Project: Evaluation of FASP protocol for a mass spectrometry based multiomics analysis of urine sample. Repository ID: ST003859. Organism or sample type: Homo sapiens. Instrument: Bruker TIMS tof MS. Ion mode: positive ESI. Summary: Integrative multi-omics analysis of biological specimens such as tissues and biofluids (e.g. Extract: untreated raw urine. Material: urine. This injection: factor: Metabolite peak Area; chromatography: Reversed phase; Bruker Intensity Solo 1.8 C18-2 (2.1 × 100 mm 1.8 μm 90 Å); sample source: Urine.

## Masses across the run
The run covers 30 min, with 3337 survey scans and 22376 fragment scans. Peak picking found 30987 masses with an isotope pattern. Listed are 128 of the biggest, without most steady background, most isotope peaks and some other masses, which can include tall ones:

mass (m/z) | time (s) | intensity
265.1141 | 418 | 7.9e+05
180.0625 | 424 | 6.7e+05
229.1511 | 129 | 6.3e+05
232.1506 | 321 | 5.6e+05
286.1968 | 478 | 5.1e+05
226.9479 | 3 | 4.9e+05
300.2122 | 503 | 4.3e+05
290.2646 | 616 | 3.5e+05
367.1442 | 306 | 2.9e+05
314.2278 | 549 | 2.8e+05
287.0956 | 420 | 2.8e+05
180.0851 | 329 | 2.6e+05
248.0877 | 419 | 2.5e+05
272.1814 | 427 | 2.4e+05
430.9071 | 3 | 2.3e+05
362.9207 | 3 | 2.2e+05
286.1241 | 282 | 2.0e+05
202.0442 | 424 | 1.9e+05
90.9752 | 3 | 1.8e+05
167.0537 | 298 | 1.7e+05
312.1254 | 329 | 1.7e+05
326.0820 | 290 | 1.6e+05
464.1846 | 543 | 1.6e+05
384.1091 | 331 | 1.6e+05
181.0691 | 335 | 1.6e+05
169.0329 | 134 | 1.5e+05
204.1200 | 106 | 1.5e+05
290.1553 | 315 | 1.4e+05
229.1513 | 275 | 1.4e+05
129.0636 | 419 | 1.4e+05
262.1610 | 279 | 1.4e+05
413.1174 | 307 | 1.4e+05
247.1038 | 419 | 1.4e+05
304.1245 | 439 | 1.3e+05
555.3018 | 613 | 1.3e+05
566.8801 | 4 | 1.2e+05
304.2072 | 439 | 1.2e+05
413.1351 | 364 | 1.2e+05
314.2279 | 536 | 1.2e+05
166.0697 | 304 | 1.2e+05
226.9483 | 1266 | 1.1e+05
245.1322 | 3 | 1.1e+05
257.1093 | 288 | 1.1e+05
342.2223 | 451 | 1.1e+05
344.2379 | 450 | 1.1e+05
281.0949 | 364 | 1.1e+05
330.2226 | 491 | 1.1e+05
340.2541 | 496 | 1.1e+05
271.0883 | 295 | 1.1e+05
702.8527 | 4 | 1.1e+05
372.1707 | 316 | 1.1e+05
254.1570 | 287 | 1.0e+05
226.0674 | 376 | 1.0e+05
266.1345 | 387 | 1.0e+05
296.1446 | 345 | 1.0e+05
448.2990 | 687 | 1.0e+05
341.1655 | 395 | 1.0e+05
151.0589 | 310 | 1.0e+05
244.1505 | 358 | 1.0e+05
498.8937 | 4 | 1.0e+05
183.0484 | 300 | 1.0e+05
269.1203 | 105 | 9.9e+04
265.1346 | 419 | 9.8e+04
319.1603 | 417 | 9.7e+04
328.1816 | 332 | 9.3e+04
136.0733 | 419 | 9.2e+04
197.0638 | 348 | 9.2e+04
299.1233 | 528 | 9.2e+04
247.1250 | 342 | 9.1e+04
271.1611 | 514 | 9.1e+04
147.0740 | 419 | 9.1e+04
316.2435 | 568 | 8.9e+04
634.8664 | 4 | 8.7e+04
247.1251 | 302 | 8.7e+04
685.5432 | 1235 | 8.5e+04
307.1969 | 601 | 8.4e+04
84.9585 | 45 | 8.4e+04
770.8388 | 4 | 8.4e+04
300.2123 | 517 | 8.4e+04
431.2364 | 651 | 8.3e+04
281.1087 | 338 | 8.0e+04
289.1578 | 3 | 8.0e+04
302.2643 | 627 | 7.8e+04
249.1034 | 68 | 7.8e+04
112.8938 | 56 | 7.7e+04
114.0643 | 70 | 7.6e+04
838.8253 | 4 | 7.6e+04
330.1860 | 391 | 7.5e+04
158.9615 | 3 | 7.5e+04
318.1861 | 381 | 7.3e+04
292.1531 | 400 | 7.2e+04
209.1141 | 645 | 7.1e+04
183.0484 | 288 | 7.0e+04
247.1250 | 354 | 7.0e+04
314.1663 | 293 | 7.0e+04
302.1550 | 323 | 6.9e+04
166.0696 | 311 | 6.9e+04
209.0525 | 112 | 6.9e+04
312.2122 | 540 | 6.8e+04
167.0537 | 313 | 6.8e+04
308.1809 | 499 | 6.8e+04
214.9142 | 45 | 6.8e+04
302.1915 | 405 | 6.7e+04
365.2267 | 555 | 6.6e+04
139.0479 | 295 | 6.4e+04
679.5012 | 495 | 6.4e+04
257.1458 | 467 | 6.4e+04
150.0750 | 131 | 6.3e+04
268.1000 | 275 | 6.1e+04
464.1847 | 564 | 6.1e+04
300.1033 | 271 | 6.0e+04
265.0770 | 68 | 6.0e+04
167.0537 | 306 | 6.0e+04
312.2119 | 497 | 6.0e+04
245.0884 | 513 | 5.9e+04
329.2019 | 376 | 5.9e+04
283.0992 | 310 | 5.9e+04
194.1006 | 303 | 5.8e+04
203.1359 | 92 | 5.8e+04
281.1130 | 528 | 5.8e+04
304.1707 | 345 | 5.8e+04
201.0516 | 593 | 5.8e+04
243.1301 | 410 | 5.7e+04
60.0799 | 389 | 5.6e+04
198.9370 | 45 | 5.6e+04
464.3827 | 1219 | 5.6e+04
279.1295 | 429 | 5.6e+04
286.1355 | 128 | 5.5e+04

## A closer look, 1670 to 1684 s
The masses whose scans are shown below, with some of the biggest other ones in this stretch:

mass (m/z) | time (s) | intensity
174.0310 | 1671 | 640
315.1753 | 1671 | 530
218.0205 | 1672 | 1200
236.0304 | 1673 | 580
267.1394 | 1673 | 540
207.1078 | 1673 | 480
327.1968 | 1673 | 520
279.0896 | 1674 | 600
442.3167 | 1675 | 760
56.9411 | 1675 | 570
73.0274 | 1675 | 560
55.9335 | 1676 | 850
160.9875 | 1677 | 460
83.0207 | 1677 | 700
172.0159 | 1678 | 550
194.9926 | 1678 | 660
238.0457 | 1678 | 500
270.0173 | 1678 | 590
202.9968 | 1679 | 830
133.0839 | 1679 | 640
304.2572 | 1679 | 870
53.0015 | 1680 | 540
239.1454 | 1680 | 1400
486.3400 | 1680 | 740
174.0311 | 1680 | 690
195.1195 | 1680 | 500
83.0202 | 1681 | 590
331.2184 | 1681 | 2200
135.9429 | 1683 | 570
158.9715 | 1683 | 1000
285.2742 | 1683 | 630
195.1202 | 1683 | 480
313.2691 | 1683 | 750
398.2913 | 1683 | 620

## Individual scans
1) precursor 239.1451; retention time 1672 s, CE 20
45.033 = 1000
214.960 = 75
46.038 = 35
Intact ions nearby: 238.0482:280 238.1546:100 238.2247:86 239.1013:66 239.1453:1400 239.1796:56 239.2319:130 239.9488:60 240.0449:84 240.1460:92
[M+H]+ of C10H22O6; best candidate, uncertain: pentaethylene glycol, OCCOCCOCCOCCOCCO. A better scan would help confirm this. (p = 0.59).
Ranked candidates for C10H22O6 [M+H]+:
- pentaethylene glycol, OCCOCCOCCOCCOCCO (0.59)
- not listed (0.41)
Assigned peaks:
- 45.033 C2H5O+ (loss of C8H18O5)

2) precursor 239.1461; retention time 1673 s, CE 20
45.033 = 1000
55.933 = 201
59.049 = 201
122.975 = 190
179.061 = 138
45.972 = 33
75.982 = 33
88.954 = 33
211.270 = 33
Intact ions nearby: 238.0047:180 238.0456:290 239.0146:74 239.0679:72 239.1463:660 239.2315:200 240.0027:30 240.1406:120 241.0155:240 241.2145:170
[M+H]+ of C10H22O6; best candidate, uncertain: pentaethylene glycol, OCCOCCOCCOCCOCCO. (p = 0.59). Class: Organooxygen compounds. A better scan would help confirm this.
Ranked candidates for C10H22O6 [M+H]+:
- pentaethylene glycol, OCCOCCOCCOCCOCCO (0.59)
- not listed (0.41)
Assigned peaks:
- 59.049 C3H7O+ (loss of C7H16O5)
- 45.033 C2H5O+ (loss of C8H18O5)

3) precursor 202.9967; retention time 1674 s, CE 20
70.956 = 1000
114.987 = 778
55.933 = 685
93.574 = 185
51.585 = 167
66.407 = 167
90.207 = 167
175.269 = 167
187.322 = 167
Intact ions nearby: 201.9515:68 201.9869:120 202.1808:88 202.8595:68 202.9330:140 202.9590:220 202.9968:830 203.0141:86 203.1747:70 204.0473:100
Reads as iron adduct ion (FeC6H11O4+). A better scan would help confirm this. (p = 0.77)

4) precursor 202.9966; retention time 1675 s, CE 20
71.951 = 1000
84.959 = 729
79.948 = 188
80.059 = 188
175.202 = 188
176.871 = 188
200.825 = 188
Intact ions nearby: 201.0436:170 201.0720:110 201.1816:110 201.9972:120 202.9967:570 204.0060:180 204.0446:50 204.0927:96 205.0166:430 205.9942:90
Reads as inorganic or metal-containing ion. (p = 0.65)

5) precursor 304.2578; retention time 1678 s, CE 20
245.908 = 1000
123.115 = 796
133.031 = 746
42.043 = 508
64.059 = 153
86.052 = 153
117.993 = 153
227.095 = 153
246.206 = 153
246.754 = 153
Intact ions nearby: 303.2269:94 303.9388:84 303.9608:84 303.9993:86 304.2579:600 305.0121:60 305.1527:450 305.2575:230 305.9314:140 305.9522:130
Tentative composition C18H35NNaO+. This ion alone may not settle the call. Much of the strong signal is not assigned to this ion.

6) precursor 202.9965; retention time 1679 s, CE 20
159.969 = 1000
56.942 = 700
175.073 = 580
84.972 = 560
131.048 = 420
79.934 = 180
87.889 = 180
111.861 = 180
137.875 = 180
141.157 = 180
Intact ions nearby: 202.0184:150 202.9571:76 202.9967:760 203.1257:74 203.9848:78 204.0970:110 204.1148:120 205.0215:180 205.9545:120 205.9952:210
Reads as inorganic or metal-containing ion. (p = 0.65)

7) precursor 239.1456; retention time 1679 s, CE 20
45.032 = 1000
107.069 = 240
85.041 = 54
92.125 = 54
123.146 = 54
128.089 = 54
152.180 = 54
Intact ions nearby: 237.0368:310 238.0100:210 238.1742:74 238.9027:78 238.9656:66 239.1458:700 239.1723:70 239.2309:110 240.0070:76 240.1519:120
C10H23O6+; most likely C10H22O6 as [M+H]+. No structure assigned. (p = 0.90). Class: Organooxygen compounds. A better scan would help confirm this.
Ranked candidates for C10H22O6 [M+H]+:
- pentaethylene glycol, OCCOCCOCCOCCOCCO (0.26)
- not listed (0.74)
Assigned peaks:
- 107.069 C4H11O3+ (loss of C6H12O3)
- 45.032 C2H5O+ (loss of C8H18O5)

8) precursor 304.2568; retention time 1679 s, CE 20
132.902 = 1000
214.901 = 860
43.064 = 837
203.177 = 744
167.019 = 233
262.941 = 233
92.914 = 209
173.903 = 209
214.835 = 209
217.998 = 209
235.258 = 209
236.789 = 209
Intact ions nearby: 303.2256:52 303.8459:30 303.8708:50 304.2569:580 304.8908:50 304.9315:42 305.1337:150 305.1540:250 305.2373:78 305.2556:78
Tentative composition C18H35NNaO+. This ion alone may not settle the call. Much of the strong signal is not assigned to this ion.

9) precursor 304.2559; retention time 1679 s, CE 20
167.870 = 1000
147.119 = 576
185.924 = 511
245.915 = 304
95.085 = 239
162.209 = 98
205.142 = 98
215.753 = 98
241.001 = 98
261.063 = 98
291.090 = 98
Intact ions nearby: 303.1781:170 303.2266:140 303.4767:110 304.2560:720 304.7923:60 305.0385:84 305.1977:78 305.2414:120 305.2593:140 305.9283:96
Tentative composition C18H35NNaO+. This ion alone may not settle the call. Much of the strong signal is not assigned to this ion.

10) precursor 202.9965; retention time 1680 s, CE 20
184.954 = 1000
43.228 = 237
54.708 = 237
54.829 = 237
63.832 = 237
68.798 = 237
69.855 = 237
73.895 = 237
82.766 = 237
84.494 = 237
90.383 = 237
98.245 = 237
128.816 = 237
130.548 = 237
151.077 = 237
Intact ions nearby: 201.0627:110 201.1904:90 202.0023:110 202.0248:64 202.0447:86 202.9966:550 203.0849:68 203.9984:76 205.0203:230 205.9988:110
Reads as iron adduct ion (FeC6H11O4+). A better scan would help confirm this. (p = 0.77)

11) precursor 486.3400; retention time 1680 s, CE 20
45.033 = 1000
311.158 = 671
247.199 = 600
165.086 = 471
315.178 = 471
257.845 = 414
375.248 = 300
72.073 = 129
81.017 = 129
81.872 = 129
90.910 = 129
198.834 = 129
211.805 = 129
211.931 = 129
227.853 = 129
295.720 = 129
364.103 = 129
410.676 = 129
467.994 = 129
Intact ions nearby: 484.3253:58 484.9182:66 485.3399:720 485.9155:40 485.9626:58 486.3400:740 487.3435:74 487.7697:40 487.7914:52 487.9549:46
Tentative composition C26H48NO7+. The call may need more than this one scan. Much of the strong signal is not assigned to this ion.

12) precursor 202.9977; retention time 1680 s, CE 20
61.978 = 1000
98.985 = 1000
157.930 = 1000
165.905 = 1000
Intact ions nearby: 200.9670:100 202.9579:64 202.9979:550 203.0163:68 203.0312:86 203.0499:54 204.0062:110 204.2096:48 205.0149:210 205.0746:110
Reads as inorganic or metal-containing ion. (p = 0.65)

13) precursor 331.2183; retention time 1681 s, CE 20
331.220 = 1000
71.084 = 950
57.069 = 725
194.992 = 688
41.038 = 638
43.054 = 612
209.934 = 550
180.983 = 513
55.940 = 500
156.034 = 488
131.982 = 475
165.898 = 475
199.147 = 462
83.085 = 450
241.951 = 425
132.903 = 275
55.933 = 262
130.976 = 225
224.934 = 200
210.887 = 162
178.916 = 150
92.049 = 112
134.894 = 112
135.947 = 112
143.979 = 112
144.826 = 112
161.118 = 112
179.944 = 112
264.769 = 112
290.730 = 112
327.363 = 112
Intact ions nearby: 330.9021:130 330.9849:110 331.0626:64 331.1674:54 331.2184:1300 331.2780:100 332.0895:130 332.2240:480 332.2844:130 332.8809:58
Fragments with one fitting formula: 83.085 C6H11+, 71.084 C5H11+, 57.069 C4H9+, 43.054 C3H7+, 41.038 C3H5+.

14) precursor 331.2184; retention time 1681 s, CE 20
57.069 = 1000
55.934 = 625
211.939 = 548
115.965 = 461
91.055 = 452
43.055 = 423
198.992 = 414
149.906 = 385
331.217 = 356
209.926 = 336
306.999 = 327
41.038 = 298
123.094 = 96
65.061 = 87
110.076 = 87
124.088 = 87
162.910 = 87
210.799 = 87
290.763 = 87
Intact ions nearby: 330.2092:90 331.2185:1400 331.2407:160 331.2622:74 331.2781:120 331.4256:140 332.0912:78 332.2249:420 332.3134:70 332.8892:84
Fragments with one fitting formula: 57.069 C4H9+, 43.055 C3H7+, 41.038 C3H5+.

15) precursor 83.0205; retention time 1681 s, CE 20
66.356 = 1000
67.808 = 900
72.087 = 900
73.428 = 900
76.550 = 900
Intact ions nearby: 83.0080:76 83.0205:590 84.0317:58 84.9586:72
The ion is CH4N2NaO+. This ion alone may not settle the call. Much of the strong signal is not assigned to this ion.

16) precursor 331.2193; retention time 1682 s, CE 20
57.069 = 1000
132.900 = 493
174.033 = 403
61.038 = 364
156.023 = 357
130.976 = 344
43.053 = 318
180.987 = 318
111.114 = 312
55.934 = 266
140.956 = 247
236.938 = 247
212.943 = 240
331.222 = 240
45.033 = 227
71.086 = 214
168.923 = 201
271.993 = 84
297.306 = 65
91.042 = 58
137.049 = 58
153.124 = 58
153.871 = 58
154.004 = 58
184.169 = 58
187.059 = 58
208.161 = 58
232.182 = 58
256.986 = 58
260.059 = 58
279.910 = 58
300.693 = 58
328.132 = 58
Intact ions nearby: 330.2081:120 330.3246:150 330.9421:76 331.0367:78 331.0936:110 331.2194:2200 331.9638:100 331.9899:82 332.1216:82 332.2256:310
Fragments with one fitting formula: 71.086 C5H11+, 57.069 C4H9+, 45.033 C2H5O+, 43.053 C3H7+.

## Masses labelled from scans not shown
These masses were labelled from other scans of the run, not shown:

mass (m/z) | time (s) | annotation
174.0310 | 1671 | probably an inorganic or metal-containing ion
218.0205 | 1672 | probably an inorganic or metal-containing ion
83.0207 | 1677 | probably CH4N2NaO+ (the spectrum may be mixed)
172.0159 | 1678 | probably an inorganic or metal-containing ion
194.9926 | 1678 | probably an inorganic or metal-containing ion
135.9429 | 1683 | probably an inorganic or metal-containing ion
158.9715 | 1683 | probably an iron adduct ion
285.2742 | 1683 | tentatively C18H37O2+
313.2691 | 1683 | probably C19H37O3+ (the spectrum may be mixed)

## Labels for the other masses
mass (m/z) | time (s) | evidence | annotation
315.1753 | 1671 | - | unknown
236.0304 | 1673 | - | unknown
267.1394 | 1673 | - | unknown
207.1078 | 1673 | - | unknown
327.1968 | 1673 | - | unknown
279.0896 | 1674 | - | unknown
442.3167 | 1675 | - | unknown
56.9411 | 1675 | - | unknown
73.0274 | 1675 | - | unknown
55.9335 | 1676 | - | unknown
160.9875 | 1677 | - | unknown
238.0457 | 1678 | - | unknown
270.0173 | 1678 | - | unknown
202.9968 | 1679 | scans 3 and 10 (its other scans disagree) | probably an iron adduct ion
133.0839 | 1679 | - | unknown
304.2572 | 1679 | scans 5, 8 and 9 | tentatively C18H35NNaO+ (the spectrum may be mixed)
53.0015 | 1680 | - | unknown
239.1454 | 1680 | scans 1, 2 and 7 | tentatively pentaethylene glycol, C10H22O6 [M+H]+, usually a lab contaminant
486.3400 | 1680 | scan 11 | tentatively C26H48NO7+ (the spectrum may be mixed)
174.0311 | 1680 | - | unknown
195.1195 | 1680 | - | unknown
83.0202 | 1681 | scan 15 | probably CH4N2NaO+ (the spectrum may be mixed)
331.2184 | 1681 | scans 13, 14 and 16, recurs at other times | unknown (perhaps background, or a peak's tail)
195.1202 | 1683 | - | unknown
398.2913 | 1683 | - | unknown